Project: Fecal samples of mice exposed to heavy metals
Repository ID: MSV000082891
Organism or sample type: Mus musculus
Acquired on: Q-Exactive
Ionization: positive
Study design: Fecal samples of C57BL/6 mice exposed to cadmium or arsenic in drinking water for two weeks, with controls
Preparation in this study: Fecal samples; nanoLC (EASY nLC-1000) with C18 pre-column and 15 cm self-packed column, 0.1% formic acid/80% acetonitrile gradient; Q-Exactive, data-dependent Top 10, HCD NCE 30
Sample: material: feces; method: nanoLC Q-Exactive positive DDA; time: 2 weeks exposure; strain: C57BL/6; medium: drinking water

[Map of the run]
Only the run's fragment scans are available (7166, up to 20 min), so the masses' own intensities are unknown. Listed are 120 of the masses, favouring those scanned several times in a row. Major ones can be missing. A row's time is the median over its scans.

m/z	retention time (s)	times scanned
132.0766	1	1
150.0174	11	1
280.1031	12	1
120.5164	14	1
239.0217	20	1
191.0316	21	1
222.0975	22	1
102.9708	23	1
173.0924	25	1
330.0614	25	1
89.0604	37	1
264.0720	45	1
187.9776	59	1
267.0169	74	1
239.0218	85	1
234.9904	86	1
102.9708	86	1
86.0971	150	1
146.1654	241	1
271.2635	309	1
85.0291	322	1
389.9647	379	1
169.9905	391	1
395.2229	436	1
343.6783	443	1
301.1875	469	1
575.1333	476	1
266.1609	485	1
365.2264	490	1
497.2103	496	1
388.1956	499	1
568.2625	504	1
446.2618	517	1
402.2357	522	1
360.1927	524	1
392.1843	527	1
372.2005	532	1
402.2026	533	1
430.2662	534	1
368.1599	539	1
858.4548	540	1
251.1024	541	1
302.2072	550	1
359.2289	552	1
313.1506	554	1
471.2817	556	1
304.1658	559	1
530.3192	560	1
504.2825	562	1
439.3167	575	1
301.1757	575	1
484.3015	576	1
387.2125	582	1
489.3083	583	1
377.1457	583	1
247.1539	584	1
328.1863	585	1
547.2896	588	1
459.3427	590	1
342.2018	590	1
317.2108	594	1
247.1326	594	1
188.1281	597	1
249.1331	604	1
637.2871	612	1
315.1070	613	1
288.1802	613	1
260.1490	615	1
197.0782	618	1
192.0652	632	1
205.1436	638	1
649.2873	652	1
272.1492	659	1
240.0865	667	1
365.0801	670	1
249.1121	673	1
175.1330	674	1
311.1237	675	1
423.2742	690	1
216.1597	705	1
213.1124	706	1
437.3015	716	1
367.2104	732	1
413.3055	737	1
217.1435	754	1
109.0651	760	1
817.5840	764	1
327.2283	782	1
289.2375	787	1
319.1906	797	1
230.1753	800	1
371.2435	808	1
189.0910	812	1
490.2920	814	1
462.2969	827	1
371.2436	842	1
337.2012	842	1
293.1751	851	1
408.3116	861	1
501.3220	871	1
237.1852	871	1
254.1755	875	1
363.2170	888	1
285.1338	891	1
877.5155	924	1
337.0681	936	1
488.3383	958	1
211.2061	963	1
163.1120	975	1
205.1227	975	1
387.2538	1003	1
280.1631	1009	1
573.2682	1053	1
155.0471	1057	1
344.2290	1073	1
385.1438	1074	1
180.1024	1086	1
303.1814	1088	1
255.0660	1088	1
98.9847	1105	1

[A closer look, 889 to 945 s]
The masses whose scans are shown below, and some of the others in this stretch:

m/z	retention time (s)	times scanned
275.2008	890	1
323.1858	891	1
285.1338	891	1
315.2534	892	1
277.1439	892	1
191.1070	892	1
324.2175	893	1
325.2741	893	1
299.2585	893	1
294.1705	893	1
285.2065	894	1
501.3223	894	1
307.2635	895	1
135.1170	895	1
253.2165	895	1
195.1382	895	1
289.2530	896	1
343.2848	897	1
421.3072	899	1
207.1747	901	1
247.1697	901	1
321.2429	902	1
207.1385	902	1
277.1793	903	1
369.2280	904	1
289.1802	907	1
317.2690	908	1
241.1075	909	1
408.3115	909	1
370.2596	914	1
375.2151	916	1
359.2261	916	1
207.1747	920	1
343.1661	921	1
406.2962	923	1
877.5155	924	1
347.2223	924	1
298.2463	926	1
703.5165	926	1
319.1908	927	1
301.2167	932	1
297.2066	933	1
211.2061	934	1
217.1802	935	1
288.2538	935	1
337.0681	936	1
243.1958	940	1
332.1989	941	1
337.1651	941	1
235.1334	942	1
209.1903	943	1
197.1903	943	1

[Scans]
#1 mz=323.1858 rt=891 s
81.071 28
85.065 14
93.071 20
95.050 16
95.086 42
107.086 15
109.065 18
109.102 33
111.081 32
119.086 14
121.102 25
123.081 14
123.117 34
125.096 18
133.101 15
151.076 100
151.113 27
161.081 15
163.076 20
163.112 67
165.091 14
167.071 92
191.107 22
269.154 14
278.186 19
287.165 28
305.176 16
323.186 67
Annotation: Ion formula C18H27O5+; adduct and structure open.
Annotated peaks: 81.071 = C6H9+ | 85.065 = C5H9O+ | 93.071 = C7H9+ | 95.050 = C6H7O+ | 95.086 = C7H11+ | 107.086 = C8H11+ | 109.065 = C7H9O+ | 109.102 = C8H13+ | 111.081 = C7H11O+ | 119.086 = C9H11+ | 121.102 = C9H13+ | 123.081 = C8H11O+ | 123.117 = C9H15+ | 125.096 = C8H13O+ | 133.101 = C10H13+ | 151.076 = C9H11O2+ | 151.113 = C10H15O+ | 161.081 = C7H13O4+ | 163.076 = C10H11O2+ | 163.112 = C11H15O+ | 165.091 = C10H13O2+ | 167.071 = C9H11O3+ | 191.107 = C12H15O2+ | 269.154 = C18H21O2+ (loss of 3 H2O) | 287.165 = C18H23O3+ (loss of 2 H2O) | 305.176 = C18H25O4+ (loss of H2O) | 323.186 = precursor

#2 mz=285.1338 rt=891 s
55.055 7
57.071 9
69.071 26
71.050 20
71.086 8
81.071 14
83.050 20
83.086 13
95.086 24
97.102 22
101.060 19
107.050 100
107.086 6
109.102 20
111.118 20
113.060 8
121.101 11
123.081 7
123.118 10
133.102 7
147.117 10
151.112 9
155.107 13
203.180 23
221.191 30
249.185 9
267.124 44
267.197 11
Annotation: Best ion formula, uncertain: C14H21O6+.
Annotated peaks: 55.055 = C4H7+ | 57.071 = C4H9+ | 69.071 = C5H9+ | 71.050 = C4H7O+ | 71.086 = C5H11+ | 81.071 = C6H9+ | 83.050 = C5H7O+ | 83.086 = C6H11+ | 95.086 = C7H11+ | 97.102 = C7H13+ | 101.060 = C5H9O2+ | 107.050 = C7H7O+ | 107.086 = C8H11+ | 109.102 = C8H13+ | 111.118 = C8H15+ | 113.060 = C6H9O2+ | 121.101 = C9H13+ | 123.081 = C8H11O+ | 123.118 = C9H15+ | 133.102 = C10H13+ | 147.117 = C11H15+ | 151.112 = C10H15O+ | 155.107 = C9H15O2+ | 267.124 = C14H19O5+ (loss of H2O)

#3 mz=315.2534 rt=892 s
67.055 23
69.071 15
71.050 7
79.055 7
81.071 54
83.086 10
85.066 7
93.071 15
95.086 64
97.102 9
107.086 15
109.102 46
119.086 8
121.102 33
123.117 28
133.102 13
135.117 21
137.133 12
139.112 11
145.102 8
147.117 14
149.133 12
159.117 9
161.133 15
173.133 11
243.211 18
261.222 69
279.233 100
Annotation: Ion C18H35O4+, likely [M+H]+ of C18H34O4; structure open.
Chance of each structure for C18H34O4 [M+H]+: 18-hydroxy-(9,10)-epoxy-octadecanoate, O=C(O)CCCCCCCC1OC1CCCCCCCCO (10%) | not listed (90%)
Annotated peaks: 67.055 = C5H7+ | 69.071 = C5H9+ | 71.050 = C4H7O+ | 79.055 = C6H7+ | 81.071 = C6H9+ | 83.086 = C6H11+ | 85.066 = C5H9O+ | 93.071 = C7H9+ | 95.086 = C7H11+ | 97.102 = C7H13+ | 107.086 = C8H11+ | 109.102 = C8H13+ | 119.086 = C9H11+ | 121.102 = C9H13+ | 123.117 = C9H15+ | 133.102 = C10H13+ | 135.117 = C10H15+ | 137.133 = C10H17+ | 139.112 = C9H15O+ | 145.102 = C11H13+ | 147.117 = C11H15+ | 149.133 = C11H17+ | 159.117 = C12H15+ | 161.133 = C12H17+ | 173.133 = C13H17+ | 243.211 = C18H27+ | 261.222 = C18H29O+ (loss of 3 H2O) | 279.233 = C18H31O2+ (loss of 2 H2O)

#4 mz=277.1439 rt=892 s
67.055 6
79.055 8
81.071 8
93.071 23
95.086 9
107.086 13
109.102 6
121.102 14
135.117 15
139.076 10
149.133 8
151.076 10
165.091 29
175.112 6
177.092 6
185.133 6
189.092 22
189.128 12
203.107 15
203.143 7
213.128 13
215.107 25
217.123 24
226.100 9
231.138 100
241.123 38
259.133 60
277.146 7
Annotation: Ion formula C16H21O4+; adduct and structure open.
Annotated peaks: 67.055 = C5H7+ | 79.055 = C6H7+ | 81.071 = C6H9+ | 93.071 = C7H9+ | 95.086 = C7H11+ | 107.086 = C8H11+ | 109.102 = C8H13+ | 121.102 = C9H13+ | 135.117 = C10H15+ | 139.076 = C8H11O2+ | 149.133 = C11H17+ | 151.076 = C9H11O2+ | 165.091 = C10H13O2+ | 175.112 = C12H15O+ | 177.092 = C11H13O2+ | 185.133 = C14H17+ (loss of C2H4O4) | 189.092 = C12H13O2+ (loss of C4H8O2) | 189.128 = C13H17O+ (loss of C3H4O3) | 203.107 = C13H15O2+ (loss of C3H6O2) | 203.143 = C14H19O+ (loss of C2H2O3) | 213.128 = C15H17O+ (loss of CH2O2 + H2O) | 215.107 = C14H15O2+ (loss of C2H6O2) | 217.123 = C14H17O2+ (loss of C2H4O2) | 231.138 = C15H19O2+ (loss of CH2O2) | 241.123 = C16H17O2+ (loss of 2 H2O) | 259.133 = C16H19O3+ (loss of H2O) | 277.146 = precursor

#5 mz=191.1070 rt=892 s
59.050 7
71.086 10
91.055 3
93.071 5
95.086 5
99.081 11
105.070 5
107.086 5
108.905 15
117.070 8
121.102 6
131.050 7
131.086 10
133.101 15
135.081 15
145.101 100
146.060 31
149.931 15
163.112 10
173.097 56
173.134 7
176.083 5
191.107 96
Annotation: Ion C12H15O2+, likely [M+H]+ of C12H14O2; structure open.
Chance of each structure for C12H14O2 [M+H]+: Ligustilide, CCCC=C1OC(=O)C2=C1CCC=C2 (27%) | 2-methylidene-6-oxatetracyclo[6.4.0.01,5.03,8]dodecan-7-one, C=C1C2CC3OC(=O)C24CCCCC134 (6%) | not listed (67%)
Annotated peaks: 59.050 = C3H7O+ | 71.086 = C5H11+ | 93.071 = C7H9+ (loss of C5H6O2) | 95.086 = C7H11+ (loss of C5H4O2) | 99.081 = C6H11O+ (loss of C6H4O) | 105.070 = C8H9+ (loss of C4H6O2) | 107.086 = C8H11+ (loss of C4H4O2) | 117.070 = C9H9+ (loss of C3H6O2) | 121.102 = C9H13+ (loss of C3H2O2) | 131.050 = C9H7O+ (loss of C3H8O) | 131.086 = C10H11+ (loss of C2H4O2) | 133.101 = C10H13+ (loss of C2H2O2) | 135.081 = C9H11O+ (loss of C3H4O) | 145.101 = C11H13+ (loss of CH2O2) | 163.112 = C11H15O+ (loss of CO) | 173.097 = C12H13O+ (loss of H2O) | 191.107 = precursor

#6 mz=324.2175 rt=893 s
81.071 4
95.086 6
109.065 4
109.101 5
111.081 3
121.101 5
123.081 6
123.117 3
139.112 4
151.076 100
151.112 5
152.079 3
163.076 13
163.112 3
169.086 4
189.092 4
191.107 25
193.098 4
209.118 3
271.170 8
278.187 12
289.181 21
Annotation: Ion C18H30NO4+, likely [M+NH4]+ of C18H26O4; structure open.
Chance of each structure for C18H26O4 [M+NH4]+: 5'-Carboxy-gamma-chromanol, Cc1c(O)cc2c(c1C)OC(C)(CCCC(C)C(=O)O)CC2 (49%) | not listed (51%)
Annotated peaks: 95.086 = C7H11+ | 109.065 = C7H9O+ | 109.101 = C8H13+ | 121.101 = C9H13+ | 123.081 = C8H11O+ | 151.076 = C9H11O2+ | 151.112 = C10H15O+ | 163.076 = C10H11O2+ | 169.086 = C9H13O3+ | 191.107 = C12H15O2+ | 271.170 = C18H23O2+ (loss of 2 H2O + NH3) | 289.181 = C18H25O3+ (loss of H2O + NH3)

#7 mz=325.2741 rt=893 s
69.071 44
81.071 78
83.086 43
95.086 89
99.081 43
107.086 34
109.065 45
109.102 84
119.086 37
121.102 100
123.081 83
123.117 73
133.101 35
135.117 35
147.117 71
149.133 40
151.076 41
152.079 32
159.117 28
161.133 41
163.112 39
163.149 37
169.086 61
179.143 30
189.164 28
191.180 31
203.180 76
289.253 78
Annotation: Ion C20H37O3+, likely [M+H]+ of C20H36O3; structure open.
Chance of each structure for C20H36O3 [M+H]+: CC1CC(O)C2C(C)(C)CCCC2(C)C12CCC(C)(CCO)O2 (in silico) (5%) | CC1CCC2C(C)(C)C(O)CCC2(C)C12CCC(C)(CCO)O2 (3%) | CC1(CCO)CCC2C(C)(CC(O)C3C(C)(C)CCCC32C)O1 (3%) | not listed (89%)
Annotated peaks: 69.071 = C5H9+ | 81.071 = C6H9+ | 83.086 = C6H11+ | 95.086 = C7H11+ | 99.081 = C6H11O+ | 107.086 = C8H11+ | 109.065 = C7H9O+ | 109.102 = C8H13+ | 119.086 = C9H11+ | 121.102 = C9H13+ | 123.081 = C8H11O+ | 123.117 = C9H15+ | 133.101 = C10H13+ | 135.117 = C10H15+ | 147.117 = C11H15+ | 149.133 = C11H17+ | 151.076 = C9H11O2+ | 159.117 = C12H15+ | 161.133 = C12H17+ | 163.112 = C11H15O+ | 163.149 = C12H19+ | 169.086 = C9H13O3+ | 179.143 = C12H19O+ | 191.180 = C14H23+ | 289.253 = C20H33O+ (loss of 2 H2O)

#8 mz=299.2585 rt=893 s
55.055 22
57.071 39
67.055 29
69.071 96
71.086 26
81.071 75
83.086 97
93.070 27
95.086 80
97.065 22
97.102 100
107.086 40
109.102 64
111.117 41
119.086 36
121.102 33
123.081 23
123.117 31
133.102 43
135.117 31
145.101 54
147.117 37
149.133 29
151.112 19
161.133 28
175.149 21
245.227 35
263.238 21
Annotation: Ion formula C18H35O3+; adduct and structure open.
Annotated peaks: 55.055 = C4H7+ | 57.071 = C4H9+ | 67.055 = C5H7+ | 69.071 = C5H9+ | 71.086 = C5H11+ | 81.071 = C6H9+ | 83.086 = C6H11+ | 93.070 = C7H9+ | 95.086 = C7H11+ | 97.065 = C6H9O+ | 97.102 = C7H13+ | 107.086 = C8H11+ | 109.102 = C8H13+ | 111.117 = C8H15+ | 119.086 = C9H11+ | 121.102 = C9H13+ | 123.081 = C8H11O+ | 123.117 = C9H15+ | 133.102 = C10H13+ | 135.117 = C10H15+ | 145.101 = C11H13+ | 147.117 = C11H15+ | 149.133 = C11H17+ | 151.112 = C10H15O+ | 161.133 = C12H17+ | 245.227 = C18H29+ (loss of 3 H2O) | 263.238 = C18H31O+ (loss of 2 H2O)

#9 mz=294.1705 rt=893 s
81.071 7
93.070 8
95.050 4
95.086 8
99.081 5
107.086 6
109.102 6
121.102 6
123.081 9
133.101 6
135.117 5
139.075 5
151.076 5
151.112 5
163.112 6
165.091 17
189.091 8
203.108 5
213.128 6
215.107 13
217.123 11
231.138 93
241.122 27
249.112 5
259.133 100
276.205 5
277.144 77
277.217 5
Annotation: Ion C16H24NO4+, likely [M+NH4]+ of C16H20O4; structure open.
Chance of each structure for C16H20O4 [M+NH4]+: CC1=C(C)C(=O)C(CCC2(C)CCC(=O)O2)=C(C)C1=O (26%) | not listed (74%)
Annotated peaks: 81.071 = C6H9+ | 93.070 = C7H9+ | 95.050 = C6H7O+ | 95.086 = C7H11+ | 99.081 = C6H11O+ | 107.086 = C8H11+ | 109.102 = C8H13+ | 121.102 = C9H13+ | 123.081 = C8H11O+ | 133.101 = C10H13+ | 135.117 = C10H15+ | 139.075 = C8H11O2+ | 151.076 = C9H11O2+ | 151.112 = C10H15O+ | 163.112 = C11H15O+ | 165.091 = C10H13O2+ | 203.108 = C13H15O2+ (loss of C3H9NO2) | 213.128 = C15H17O+ | 215.107 = C14H15O2+ | 217.123 = C14H17O2+ (loss of C2H7NO2) | 231.138 = C15H19O2+ (loss of CH5NO2) | 241.122 = C16H17O2+ (loss of 2 H2O + NH3) | 259.133 = C16H19O3+ (loss of H2O + NH3) | 277.144 = C16H21O4+ (loss of NH3)

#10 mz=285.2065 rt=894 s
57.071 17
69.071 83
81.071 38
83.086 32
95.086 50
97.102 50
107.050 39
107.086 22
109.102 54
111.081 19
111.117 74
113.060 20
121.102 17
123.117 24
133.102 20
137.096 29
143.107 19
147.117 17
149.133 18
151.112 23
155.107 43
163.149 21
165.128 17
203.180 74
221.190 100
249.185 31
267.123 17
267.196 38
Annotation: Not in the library, but it fragments like Dodecanedioic acid (O=C(O)CCCCCCCCCCC(=O)O) offset by +54.0470 = +C4H6. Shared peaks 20, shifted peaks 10. Formula C16H28O4, [M+H]+. The scaffold is a hypothesis.
Annotated peaks: 57.071 = C4H9+ | 69.071 = C5H9+ | 81.071 = C6H9+ | 83.086 = C6H11+ | 95.086 = C7H11+ | 97.102 = C7H13+ | 107.086 = C8H11+ | 109.102 = C8H13+ | 111.081 = C7H11O+ | 111.117 = C8H15+ | 121.102 = C9H13+ | 123.117 = C9H15+ | 133.102 = C10H13+ | 137.096 = C9H13O+ | 147.117 = C11H15+ | 149.133 = C11H17+ | 151.112 = C10H15O+ | 155.107 = C9H15O2+ | 163.149 = C12H19+ | 165.128 = C11H17O+ | 203.180 = C15H23+ | 221.190 = C15H25O+ (loss of CH2O2 + H2O) | 249.185 = C16H25O2+ (loss of 2 H2O) | 267.196 = C16H27O3+ (loss of H2O)

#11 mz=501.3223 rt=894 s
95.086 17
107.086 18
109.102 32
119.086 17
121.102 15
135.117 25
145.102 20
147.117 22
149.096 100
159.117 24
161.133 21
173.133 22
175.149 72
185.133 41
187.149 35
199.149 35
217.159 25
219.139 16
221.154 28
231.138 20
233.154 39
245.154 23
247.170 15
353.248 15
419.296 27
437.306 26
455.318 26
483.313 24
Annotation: Ion formula C30H45O6+; adduct and structure open. Likely class: Prenol lipids.
Annotated peaks: 95.086 = C7H11+ | 107.086 = C8H11+ | 109.102 = C8H13+ | 119.086 = C9H11+ | 121.102 = C9H13+ | 135.117 = C10H15+ | 145.102 = C11H13+ | 147.117 = C11H15+ | 149.096 = C10H13O+ | 159.117 = C12H15+ | 161.133 = C12H17+ | 173.133 = C13H17+ | 175.149 = C13H19+ | 185.133 = C14H17+ | 187.149 = C14H19+ | 199.149 = C15H19+ | 217.159 = C15H21O+ | 219.139 = C14H19O2+ | 221.154 = C14H21O2+ | 231.138 = C15H19O2+ | 233.154 = C15H21O2+ | 245.154 = C16H21O2+ | 247.170 = C16H23O2+ | 353.248 = C24H33O2+ | 419.296 = C29H39O2+ | 437.306 = C29H41O3+ (loss of CH2O2 + H2O) | 455.318 = C29H43O4+ (loss of CH2O2) | 483.313 = C30H43O5+ (loss of H2O)

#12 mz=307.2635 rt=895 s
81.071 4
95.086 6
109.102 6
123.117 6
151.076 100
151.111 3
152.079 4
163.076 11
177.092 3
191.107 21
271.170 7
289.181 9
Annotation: Ion formula C20H35O2+; adduct and structure open.
Annotated peaks: 81.071 = C6H9+ | 95.086 = C7H11+ | 109.102 = C8H13+ | 123.117 = C9H15+ | 151.076 = C9H11O2+

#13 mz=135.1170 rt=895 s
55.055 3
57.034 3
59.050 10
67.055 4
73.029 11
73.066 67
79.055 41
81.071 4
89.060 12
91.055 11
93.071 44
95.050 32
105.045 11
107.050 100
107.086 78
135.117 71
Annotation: Ion formula C10H15+; adduct and structure open.

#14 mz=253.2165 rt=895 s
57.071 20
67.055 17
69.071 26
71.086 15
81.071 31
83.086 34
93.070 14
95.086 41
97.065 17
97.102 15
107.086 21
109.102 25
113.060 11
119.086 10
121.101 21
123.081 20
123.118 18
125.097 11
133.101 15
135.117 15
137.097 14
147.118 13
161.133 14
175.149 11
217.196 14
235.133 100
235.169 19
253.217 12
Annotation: Ion formula C16H29O2+; adduct and structure open.
Annotated peaks: 57.071 = C4H9+ | 67.055 = C5H7+ | 69.071 = C5H9+ | 71.086 = C5H11+ | 81.071 = C6H9+ | 83.086 = C6H11+ | 93.070 = C7H9+ | 95.086 = C7H11+ | 97.065 = C6H9O+ | 97.102 = C7H13+ | 107.086 = C8H11+ | 109.102 = C8H13+ | 113.060 = C6H9O2+ | 119.086 = C9H11+ | 121.101 = C9H13+ | 123.081 = C8H11O+ | 123.118 = C9H15+ | 125.097 = C8H13O+ | 133.101 = C10H13+ | 135.117 = C10H15+ | 137.097 = C9H13O+ | 175.149 = C13H19+ | 217.196 = C16H25+ (loss of 2 H2O) | 253.217 = precursor

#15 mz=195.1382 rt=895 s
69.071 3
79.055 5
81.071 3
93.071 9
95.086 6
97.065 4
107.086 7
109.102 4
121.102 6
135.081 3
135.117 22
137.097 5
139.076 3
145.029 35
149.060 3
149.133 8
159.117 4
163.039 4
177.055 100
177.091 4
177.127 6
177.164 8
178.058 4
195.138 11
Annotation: Ion formula C12H19O2+; adduct and structure open. Much of the strong signal is not assigned to this ion.

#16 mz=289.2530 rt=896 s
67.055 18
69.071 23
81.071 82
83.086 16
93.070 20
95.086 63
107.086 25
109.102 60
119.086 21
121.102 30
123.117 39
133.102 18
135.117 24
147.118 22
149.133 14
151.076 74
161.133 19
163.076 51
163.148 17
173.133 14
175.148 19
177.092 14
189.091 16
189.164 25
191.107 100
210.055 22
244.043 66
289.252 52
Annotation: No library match. Formula: undetermined. Small ions: 173.133 C13H17+, 161.133 C12H17+, 149.133 C11H17+, 147.118 C11H15+, 135.117 C10H15+, 133.102 C10H13+, 123.117 C9H15+, 121.102 C9H13+, 119.086 C9H11+, 109.102 C8H13+, 107.086 C8H11+, 95.086 C7H11+, 93.070 C7H9+, 83.086 C6H11+, 81.071 C6H9+, 69.071 C5H9+, 67.055 C5H7+.

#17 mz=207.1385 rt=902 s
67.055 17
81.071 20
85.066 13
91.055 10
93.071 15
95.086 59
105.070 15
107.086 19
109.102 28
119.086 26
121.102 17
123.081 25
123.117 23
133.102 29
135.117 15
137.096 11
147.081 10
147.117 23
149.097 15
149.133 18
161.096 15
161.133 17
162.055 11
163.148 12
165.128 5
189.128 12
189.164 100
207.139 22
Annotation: Ion formula C13H19O2+; adduct and structure open.
Annotated peaks: 67.055 = C5H7+ | 81.071 = C6H9+ | 85.066 = C5H9O+ | 91.055 = C7H7+ | 93.071 = C7H9+ | 95.086 = C7H11+ | 105.070 = C8H9+ | 107.086 = C8H11+ | 109.102 = C8H13+ (loss of C5H6O2) | 119.086 = C9H11+ (loss of C4H8O2) | 121.102 = C9H13+ (loss of C4H6O2) | 123.081 = C8H11O+ (loss of C5H8O) | 123.117 = C9H15+ (loss of C4H4O2) | 133.102 = C10H13+ (loss of C3H6O2) | 135.117 = C10H15+ (loss of C3H4O2) | 137.096 = C9H13O+ (loss of C4H6O) | 147.081 = C10H11O+ (loss of C3H8O) | 147.117 = C11H15+ (loss of C2H4O2) | 149.097 = C10H13O+ (loss of C3H6O) | 149.133 = C11H17+ (loss of C2H2O2) | 161.096 = C11H13O+ (loss of C2H6O) | 161.133 = C12H17+ (loss of CH2O2) | 163.148 = C12H19+ (loss of CO2) | 165.128 = C11H17O+ (loss of C2H2O) | 189.128 = C13H17O+ (loss of H2O) | 207.139 = precursor

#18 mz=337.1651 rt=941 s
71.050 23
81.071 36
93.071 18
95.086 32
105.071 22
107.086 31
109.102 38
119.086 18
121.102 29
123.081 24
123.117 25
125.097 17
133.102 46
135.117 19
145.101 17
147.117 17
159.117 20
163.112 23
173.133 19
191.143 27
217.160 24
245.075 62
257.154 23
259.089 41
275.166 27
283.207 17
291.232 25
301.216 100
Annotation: Best ion formula, uncertain: C18H25O6+. A better scan would help confirm this.
Annotated peaks: 71.050 = C4H7O+ | 81.071 = C6H9+ | 93.071 = C7H9+ | 95.086 = C7H11+ | 105.071 = C8H9+ | 107.086 = C8H11+ | 109.102 = C8H13+ | 119.086 = C9H11+ | 121.102 = C9H13+ | 123.081 = C8H11O+ | 123.117 = C9H15+ | 125.097 = C8H13O+ | 133.102 = C10H13+ | 135.117 = C10H15+ | 145.101 = C11H13+ | 147.117 = C11H15+ | 159.117 = C12H15+ | 163.112 = C11H15O+ | 173.133 = C13H17+ | 191.143 = C13H19O+ | 217.160 = C15H21O+ | 257.154 = C17H21O2+ (loss of CH4O4) | 275.166 = C17H23O3+ (loss of CH2O3)

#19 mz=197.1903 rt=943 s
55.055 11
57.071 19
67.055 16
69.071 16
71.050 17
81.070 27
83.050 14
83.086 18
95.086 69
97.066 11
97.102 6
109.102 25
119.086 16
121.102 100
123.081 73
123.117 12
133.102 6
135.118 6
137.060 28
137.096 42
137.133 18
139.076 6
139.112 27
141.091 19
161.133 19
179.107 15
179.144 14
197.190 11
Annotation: Ion C13H25O+, likely [M+H]+ of C13H24O; structure open.

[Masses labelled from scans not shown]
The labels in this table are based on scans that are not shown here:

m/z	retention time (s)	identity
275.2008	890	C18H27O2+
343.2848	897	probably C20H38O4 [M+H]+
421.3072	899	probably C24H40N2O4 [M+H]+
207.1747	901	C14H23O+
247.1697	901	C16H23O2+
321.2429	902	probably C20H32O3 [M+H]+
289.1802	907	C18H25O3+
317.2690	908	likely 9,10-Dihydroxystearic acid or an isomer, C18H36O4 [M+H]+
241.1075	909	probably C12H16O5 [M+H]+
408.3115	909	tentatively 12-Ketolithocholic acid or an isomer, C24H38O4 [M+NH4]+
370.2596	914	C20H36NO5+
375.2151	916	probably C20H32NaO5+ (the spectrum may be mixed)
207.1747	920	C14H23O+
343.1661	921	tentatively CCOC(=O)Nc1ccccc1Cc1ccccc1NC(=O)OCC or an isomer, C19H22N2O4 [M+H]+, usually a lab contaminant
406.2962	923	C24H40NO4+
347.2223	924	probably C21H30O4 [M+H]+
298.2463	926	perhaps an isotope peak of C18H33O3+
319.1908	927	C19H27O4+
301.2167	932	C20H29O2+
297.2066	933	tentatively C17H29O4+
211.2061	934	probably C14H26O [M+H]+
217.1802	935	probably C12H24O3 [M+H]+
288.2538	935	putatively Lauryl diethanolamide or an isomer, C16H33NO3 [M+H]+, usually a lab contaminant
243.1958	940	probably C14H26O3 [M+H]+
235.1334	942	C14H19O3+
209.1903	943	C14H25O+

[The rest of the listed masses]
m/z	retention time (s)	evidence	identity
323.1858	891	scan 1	C18H27O5+
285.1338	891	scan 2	tentatively C14H21O6+
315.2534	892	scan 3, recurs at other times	probably C18H34O4 [M+H]+ (perhaps background, or a peak's tail)
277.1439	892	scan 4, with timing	probably [M+H]+ of the molecule that gives 294.1705 (C16H20O4)
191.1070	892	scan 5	probably C12H14O2 [M+H]+
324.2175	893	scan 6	probably C18H26O4 [M+NH4]+
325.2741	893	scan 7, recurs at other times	probably C20H36O3 [M+H]+ (perhaps background, or a peak's tail)
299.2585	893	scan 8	C18H35O3+
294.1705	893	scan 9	probably C16H20O4 [M+NH4]+
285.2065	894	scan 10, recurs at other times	probably C16H28O4 [M+H]+ (perhaps background, or a peak's tail)
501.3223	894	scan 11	C30H45O6+
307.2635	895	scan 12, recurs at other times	C20H35O2+ (perhaps background, or a peak's tail)
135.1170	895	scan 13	probably C10H15+
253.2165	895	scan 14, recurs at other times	C16H29O2+ (perhaps background, or a peak's tail)
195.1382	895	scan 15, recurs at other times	probably C12H19O2+ (the spectrum may be mixed) (perhaps background, or a peak's tail)
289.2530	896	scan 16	unknown
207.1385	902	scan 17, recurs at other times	C13H19O2+ (perhaps background, or a peak's tail)
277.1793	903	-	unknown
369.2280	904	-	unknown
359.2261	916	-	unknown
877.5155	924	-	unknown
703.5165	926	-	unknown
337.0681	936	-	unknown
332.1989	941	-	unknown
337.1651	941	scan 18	tentatively C18H25O6+
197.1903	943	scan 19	probably C13H24O [M+H]+

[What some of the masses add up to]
- At 893 s, 2 masses probably come from one molecule, C16H20O4: 294.1705 [M+NH4]+ and 277.1439 [M+H]+.